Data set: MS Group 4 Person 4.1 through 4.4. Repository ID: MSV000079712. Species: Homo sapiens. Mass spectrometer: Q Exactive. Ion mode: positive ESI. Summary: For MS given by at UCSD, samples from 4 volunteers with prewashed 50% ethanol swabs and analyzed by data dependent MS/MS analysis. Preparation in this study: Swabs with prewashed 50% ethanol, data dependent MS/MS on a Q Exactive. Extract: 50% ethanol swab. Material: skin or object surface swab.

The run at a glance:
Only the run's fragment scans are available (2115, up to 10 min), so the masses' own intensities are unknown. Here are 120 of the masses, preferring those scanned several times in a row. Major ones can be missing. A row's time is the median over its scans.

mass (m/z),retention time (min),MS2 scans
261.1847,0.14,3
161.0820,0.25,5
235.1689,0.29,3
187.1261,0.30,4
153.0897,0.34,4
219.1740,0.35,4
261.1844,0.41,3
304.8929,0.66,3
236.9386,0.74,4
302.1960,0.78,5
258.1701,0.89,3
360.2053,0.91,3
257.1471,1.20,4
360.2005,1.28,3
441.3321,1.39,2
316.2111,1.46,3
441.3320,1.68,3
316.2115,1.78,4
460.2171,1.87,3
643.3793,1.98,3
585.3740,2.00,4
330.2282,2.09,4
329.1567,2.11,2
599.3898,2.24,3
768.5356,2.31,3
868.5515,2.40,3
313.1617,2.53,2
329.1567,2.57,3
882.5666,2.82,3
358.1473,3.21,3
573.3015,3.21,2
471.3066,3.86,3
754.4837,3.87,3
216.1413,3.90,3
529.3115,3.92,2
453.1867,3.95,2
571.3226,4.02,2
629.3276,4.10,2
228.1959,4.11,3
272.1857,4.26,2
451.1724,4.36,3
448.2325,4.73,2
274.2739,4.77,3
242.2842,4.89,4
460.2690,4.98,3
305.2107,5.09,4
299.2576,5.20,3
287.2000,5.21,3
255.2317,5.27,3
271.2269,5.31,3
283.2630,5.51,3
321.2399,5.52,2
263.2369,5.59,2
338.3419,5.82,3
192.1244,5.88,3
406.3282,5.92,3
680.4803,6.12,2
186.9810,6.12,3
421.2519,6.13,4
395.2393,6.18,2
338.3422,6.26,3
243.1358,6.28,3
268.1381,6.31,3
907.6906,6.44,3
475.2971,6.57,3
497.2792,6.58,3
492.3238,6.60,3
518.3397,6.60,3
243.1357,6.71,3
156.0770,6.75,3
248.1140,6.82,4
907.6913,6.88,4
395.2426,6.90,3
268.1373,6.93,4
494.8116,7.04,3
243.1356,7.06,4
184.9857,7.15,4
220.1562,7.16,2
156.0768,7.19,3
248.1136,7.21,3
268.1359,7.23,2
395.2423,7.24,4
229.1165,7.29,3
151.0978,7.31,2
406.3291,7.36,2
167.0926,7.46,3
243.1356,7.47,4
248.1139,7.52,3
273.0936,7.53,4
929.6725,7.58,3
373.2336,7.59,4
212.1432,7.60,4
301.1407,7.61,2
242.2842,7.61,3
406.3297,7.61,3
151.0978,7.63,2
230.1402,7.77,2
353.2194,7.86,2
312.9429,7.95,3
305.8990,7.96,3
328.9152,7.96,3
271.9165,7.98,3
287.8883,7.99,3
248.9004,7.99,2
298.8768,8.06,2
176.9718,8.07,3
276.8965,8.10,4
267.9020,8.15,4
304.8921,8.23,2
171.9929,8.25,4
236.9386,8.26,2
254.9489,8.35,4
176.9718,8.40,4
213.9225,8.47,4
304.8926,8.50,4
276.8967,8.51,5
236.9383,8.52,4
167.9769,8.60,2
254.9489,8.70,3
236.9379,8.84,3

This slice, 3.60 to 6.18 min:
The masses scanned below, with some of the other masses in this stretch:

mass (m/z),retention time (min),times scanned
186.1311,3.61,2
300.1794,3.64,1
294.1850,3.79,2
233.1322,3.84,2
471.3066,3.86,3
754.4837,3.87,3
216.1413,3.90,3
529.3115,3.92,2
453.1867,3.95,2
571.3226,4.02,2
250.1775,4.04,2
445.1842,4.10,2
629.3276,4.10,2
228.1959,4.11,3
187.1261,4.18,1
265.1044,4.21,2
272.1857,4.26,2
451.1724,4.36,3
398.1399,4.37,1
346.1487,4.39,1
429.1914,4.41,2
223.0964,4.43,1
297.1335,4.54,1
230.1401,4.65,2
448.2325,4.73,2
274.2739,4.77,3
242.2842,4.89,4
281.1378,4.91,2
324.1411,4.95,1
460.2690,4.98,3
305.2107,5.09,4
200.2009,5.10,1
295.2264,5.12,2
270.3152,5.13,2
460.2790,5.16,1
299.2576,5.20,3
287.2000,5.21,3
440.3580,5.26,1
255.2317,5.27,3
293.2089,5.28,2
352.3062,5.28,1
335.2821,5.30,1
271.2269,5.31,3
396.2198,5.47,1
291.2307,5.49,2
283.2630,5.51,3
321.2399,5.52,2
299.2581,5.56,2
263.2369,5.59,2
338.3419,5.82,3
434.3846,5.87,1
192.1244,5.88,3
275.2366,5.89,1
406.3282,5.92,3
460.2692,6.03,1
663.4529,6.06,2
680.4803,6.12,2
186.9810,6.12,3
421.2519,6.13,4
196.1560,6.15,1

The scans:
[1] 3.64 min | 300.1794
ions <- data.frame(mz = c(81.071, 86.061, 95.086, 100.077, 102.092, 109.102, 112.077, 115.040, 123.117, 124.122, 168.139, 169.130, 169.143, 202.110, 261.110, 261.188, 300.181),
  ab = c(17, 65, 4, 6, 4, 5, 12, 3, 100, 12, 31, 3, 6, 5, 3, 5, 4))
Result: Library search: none. No confident formula. Losses from the precursor: C5H8O4 to 168.139. Low-mass fragments fit 168.139 C10H18NO+, 123.117 C9H15+.

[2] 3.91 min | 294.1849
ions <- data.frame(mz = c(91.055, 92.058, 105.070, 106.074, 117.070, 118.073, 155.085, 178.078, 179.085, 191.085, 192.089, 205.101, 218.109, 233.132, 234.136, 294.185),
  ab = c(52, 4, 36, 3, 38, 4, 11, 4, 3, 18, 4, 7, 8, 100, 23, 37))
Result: The ion is C20H24NO+. Class: Dibenzocycloheptenes.
Fragment ions:
- m/z 91.055 C7H7+
- m/z 105.070 C8H9+
- m/z 117.070 C9H9+
- m/z 155.085 C12H11+
- m/z 191.085 C15H11+
- m/z 205.101 C16H13+ (loss of C4H11NO)
- m/z 233.132 C18H17+ (loss of C2H7NO)
- m/z 294.185 C20H24NO+ precursor

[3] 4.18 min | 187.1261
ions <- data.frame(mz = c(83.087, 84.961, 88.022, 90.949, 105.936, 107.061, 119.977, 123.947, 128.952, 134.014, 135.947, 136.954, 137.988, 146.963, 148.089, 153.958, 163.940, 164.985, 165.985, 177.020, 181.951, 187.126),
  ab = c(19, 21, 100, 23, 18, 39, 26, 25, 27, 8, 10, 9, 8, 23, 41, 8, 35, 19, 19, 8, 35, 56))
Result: Best ion formula, uncertain: C9H19N2S+. Much of the strong signal is not assigned to this ion.

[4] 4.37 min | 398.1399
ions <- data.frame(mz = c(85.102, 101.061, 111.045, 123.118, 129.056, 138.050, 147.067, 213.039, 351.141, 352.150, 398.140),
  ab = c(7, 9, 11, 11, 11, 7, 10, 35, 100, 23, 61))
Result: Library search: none. No confident formula. Low-mass fragments fit 147.067 C7H7N4+, 129.056 C6H9O3+.

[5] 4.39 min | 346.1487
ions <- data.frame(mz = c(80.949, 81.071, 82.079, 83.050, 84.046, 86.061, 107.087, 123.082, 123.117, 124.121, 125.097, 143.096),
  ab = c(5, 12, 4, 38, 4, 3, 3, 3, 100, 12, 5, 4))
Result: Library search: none. Candidate ion formulas, none certain: C15H24NO8+, score 0.12. Low-mass fragments fit 123.117 C9H15+, 83.050 C5H7O+.

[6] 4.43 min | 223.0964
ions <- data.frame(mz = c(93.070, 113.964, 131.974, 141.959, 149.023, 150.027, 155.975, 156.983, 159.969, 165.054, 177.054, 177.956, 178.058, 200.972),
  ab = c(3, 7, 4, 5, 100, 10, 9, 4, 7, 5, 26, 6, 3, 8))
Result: C12H14O4, seen as [M+H]+; assigned to Diethyl phthalate, CCOC(=O)c1ccccc1C(=O)OCC.
Fragment ions:
- m/z 149.023 C8H5O3+ (loss of C4H10O)
- m/z 165.054 C9H9O3+ (loss of C3H6O)
- m/z 177.054 C10H9O3+ (loss of C2H6O)
Chance of each structure for C12H14O4 [M+H]+:
- Diethyl phthalate, CCOC(=O)c1ccccc1C(=O)OCC (0.90)
- none of these (0.10)

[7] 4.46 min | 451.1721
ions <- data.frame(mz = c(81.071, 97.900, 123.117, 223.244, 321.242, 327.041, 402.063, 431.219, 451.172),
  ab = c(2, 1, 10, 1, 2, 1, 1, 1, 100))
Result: The ion is C24H28NaO7+. This ion alone may not settle the call.
Fragment ions:
- m/z 81.071 C6H9+
- m/z 123.117 C9H15+
- m/z 451.172 C24H28NaO7+ precursor

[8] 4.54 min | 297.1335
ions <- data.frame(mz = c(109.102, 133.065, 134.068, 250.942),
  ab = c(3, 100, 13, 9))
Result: Ion C15H21O6+, likely [M+H]+ of C15H20O6; structure open.
Fragment ions:
- m/z 133.065 C9H9O+

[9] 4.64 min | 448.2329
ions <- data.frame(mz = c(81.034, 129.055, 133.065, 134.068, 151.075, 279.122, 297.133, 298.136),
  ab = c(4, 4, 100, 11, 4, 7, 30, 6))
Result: Ion C24H34NO7+, likely [M+NH4]+ of C24H30O7; structure open. Class: Benzene and substituted derivatives.
Fragment ions:
- m/z 133.065 C9H9O+
- m/z 151.075 C9H11O2+

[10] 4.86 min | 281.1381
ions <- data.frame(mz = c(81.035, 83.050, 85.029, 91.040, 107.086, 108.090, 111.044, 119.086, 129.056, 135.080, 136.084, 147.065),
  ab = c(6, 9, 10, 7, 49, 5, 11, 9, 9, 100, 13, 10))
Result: The ion is C15H21O5+.
Fragment ions:
- m/z 81.035 C5H5O+
- m/z 83.050 C5H7O+
- m/z 85.029 C4H5O2+
- m/z 91.040 C3H7O3+
- m/z 107.086 C8H11+
- m/z 111.044 C6H7O2+
- m/z 119.086 C9H11+
- m/z 135.080 C9H11O+
- m/z 147.065 C6H11O4+
Chance of each structure for C15H22O6 [M+H-H2O]+:
- Cc1ccc(C2OC(CO)C(O)C(C(O)CO)O2)cc1C (0.09)
- Cc1ccc(C2OCC(O)C(C(O)C(O)CO)O2)c(C)c1 (0.05)
- none of these (0.86)

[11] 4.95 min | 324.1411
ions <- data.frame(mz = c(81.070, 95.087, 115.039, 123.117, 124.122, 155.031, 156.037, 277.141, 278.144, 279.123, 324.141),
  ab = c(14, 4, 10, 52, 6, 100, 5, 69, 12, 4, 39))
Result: Ion C14H23NNaO6+, likely [M+Na]+ of C14H23NO6; structure open. Class: Fatty Acyls.
Fragment ions:
- m/z 81.070 C6H9+
- m/z 115.039 C5H7O3+
- m/z 123.117 C9H15+
- m/z 155.031 C5H8NaO4+
- m/z 324.141 C14H23NNaO6+ precursor

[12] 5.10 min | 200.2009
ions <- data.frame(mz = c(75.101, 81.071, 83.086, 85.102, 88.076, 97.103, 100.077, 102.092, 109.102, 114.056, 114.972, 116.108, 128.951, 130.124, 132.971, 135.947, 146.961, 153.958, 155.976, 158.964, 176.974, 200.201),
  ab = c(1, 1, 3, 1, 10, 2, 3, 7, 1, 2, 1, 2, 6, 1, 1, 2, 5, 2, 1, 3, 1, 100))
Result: Ion C12H26NO+, likely [M+H]+ of C12H25NO; structure open.
Fragment ions:
- m/z 81.071 C6H9+
- m/z 83.086 C6H11+
- m/z 85.102 C6H13+
- m/z 88.076 C4H10NO+
- m/z 100.077 C5H10NO+
- m/z 102.092 C5H12NO+ (loss of C7H14)
- m/z 109.102 C8H13+
- m/z 130.124 C7H16NO+ (loss of C5H10)
- m/z 200.201 C12H26NO+ precursor

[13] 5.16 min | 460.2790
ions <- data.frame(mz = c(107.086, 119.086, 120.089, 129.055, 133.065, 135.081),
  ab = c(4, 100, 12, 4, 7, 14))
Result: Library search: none. No confident formula. Low-mass fragments fit 135.081 C9H11O+, 119.086 C9H11+.

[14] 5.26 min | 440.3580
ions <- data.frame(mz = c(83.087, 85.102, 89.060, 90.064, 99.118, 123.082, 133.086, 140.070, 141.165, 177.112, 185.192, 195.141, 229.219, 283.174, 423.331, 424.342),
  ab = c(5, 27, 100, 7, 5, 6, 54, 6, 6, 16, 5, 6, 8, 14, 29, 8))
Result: Ion C22H50NO7+, likely [M+NH4]+ of C22H46O7; structure open. Class: Organooxygen compounds. A better scan would help confirm this.
Fragment ions:
- m/z 83.087 C6H11+
- m/z 85.102 C6H13+
- m/z 89.060 C4H9O2+
- m/z 99.118 C7H15+
- m/z 123.082 C8H11O+
- m/z 133.086 C6H13O3+
- m/z 177.112 C8H17O4+
Chance of each structure for C22H46O7 [M+NH4]+:
- CCCCCCCCCCOCCOCCOCCOCCOCCOCCO (0.39)
- none of these (0.61)

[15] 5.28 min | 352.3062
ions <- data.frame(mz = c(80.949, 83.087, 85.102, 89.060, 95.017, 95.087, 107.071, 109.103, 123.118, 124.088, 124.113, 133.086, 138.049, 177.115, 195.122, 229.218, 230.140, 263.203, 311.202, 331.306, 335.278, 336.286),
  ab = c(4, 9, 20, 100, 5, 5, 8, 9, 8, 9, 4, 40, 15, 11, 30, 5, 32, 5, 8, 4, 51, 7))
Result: Best ion formula, uncertain: C18H42NO5+. This ion alone may not settle the call.
Fragment ions:
- m/z 85.102 C6H13+
- m/z 95.087 C7H11+
- m/z 107.071 C4H11O3+
- m/z 195.122 C8H19O5+

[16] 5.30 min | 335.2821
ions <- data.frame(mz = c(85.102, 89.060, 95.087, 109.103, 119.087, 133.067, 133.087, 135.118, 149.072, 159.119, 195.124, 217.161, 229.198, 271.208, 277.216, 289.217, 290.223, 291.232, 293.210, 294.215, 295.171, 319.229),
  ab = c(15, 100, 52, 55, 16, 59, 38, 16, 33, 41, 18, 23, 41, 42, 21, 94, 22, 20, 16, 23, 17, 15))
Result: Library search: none. No confident formula. Low-mass fragments fit 89.060 C4H9O2+.

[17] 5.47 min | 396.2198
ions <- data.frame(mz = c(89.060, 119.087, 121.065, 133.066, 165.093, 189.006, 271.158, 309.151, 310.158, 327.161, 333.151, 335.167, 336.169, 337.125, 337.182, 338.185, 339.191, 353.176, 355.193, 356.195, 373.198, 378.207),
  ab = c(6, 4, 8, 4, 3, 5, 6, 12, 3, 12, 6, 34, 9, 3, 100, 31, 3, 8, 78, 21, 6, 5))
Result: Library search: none. No confident formula. Low-mass fragments fit 121.065 C8H9O+, 89.060 C4H9O2+.

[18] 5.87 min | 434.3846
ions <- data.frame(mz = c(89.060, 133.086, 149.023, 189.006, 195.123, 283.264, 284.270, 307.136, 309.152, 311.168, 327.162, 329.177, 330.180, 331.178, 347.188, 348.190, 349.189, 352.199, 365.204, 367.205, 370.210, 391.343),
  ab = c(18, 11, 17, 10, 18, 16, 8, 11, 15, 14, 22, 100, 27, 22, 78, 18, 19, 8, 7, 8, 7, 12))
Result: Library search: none. No confident formula. Low-mass fragments fit 149.023 C8H5O3+, 133.086 C6H13O3+, 89.060 C4H9O2+.

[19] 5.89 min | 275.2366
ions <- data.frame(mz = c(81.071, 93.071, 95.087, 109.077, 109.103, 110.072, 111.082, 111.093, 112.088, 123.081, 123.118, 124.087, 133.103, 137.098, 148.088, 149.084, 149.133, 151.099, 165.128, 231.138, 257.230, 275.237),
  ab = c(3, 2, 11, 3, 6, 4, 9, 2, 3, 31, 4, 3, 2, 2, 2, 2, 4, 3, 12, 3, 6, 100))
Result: Ion C19H31O+, likely [M+H]+ of C19H30O; structure open. A better scan would help confirm this.
Fragment ions:
- m/z 81.071 C6H9+
- m/z 93.071 C7H9+
- m/z 123.081 C8H11O+
- m/z 123.118 C9H15+
- m/z 149.133 C11H17+
- m/z 165.128 C11H17O+
- m/z 275.237 C19H31O+ precursor
Chance of each structure for C19H30O [M+H]+:
- CC1(C)CCCC2(C)C1CCC1CC3CC12CCC3=O (0.09)
- CC1=CC(=O)C2CCC3C(C)(C)CCCC3(C)C2CC1 (0.03)
- none of these (0.88)

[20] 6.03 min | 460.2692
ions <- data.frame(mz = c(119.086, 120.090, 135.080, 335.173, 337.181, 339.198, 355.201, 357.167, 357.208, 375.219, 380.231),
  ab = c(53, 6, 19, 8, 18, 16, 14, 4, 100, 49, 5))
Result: Best ion formula, uncertain: C26H38NO6+. A better scan would help confirm this.
Fragment ions:
- m/z 119.086 C9H11+
- m/z 135.080 C9H11O+
- m/z 339.198 C22H27O3+
- m/z 355.201 C18H29NO6+•
- m/z 357.208 C22H29O4+
- m/z 375.219 C22H31O5+ (loss of C4H7NO)

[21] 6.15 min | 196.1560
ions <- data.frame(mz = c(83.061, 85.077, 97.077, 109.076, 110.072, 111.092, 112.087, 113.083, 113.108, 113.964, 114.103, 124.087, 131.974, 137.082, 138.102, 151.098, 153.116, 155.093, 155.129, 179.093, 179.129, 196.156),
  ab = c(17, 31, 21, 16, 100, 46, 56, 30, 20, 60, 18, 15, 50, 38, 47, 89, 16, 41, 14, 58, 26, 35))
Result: Best ion formula, uncertain: C9H18N5+.
Fragment ions:
- m/z 83.061 C4H7N2+
- m/z 85.077 C4H9N2+
- m/z 109.076 C6H9N2+ (loss of C3H9N3)
- m/z 110.072 C5H8N3+ (loss of C4H10N2)
- m/z 111.092 C6H11N2+ (loss of C3H7N3)
- m/z 112.087 C5H10N3+ (loss of C4H8N2)
- m/z 113.083 C4H9N4+ (loss of C5H9N)
- m/z 113.108 C6H13N2+ (loss of C3H5N3)
- m/z 114.103 C5H12N3+ (loss of C4H6N2)
- m/z 124.087 C6H10N3+ (loss of C3H8N2)
- m/z 137.082 C6H9N4+ (loss of C3H9N)
- m/z 138.102 C7H12N3+ (loss of C2H6N2)
- m/z 151.098 C7H11N4+ (loss of C2H7N)
- m/z 155.129 C7H15N4+ (loss of C2H3N)
- m/z 179.129 C9H15N4+ (loss of NH3)
- m/z 196.156 C9H18N5+ precursor

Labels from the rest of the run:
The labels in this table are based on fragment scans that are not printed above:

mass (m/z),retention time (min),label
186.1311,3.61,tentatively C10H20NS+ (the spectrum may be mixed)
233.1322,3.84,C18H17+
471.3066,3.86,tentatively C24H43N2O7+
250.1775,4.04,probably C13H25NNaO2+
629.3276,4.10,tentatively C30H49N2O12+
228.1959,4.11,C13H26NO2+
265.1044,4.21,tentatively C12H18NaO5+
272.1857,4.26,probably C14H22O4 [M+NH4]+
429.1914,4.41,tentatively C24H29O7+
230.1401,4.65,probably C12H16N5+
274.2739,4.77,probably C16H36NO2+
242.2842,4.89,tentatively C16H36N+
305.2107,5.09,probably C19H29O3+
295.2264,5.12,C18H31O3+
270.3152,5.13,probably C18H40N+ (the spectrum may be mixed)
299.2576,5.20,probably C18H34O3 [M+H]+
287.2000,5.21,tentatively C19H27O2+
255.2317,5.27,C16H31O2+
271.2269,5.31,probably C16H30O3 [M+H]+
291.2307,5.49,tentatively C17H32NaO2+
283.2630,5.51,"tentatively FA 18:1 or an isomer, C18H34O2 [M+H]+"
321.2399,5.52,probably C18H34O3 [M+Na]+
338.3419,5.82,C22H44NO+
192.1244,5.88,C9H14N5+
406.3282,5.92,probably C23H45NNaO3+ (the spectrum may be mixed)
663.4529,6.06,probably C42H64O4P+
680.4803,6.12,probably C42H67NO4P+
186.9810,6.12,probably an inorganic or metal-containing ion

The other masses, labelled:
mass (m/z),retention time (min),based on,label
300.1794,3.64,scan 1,no label
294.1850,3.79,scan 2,C20H24NO+
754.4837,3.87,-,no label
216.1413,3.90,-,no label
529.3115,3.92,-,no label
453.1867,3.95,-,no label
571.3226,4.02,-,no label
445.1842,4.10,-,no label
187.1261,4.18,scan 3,tentatively C9H19N2S+ (the spectrum may be mixed)
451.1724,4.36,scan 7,probably C24H28NaO7+
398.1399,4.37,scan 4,no label
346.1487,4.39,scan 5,no label
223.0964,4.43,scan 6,"Diethyl phthalate, C12H14O4 [M+H]+, usually a lab contaminant"
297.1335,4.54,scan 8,probably C15H20O6 [M+H]+
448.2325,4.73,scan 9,probably C24H30O7 [M+NH4]+
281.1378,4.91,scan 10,C15H21O5+
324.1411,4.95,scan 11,probably C14H23NO6 [M+Na]+
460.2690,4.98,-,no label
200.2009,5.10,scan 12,probably C12H25NO [M+H]+
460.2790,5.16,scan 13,no label
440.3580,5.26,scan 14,"probably C22H46O7 [M+NH4]+, in a PEG-type series, so probably a contaminant"
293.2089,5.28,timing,probably [M+Na]+ of the molecule that gives 271.2269 (C16H30O3)
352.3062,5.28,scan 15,"tentatively C18H42NO5+, in a PEG-type series, so probably a contaminant"
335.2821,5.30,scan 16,no label
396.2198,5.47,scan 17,no label
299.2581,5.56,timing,probably [M+H]+ of the molecule that gives 321.2399 (C18H34O3)
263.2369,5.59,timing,probably [M+H-2H2O]+ of the molecule that gives 321.2399 (C18H34O3)
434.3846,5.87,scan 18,no label
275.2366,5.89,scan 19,probably C19H30O [M+H]+
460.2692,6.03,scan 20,tentatively C26H38NO6+
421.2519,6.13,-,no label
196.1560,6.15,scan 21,tentatively C9H18N5+

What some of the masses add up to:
- At 5.31 min, 2 masses probably come from one molecule, C16H30O3: 271.2269 [M+H]+ and 293.2089 [M+Na]+.
- At 5.52 min, 3 masses probably come from one molecule, C18H34O3: 321.2399 [M+Na]+, 299.2581 [M+H]+ and 263.2369 [M+H-2H2O]+.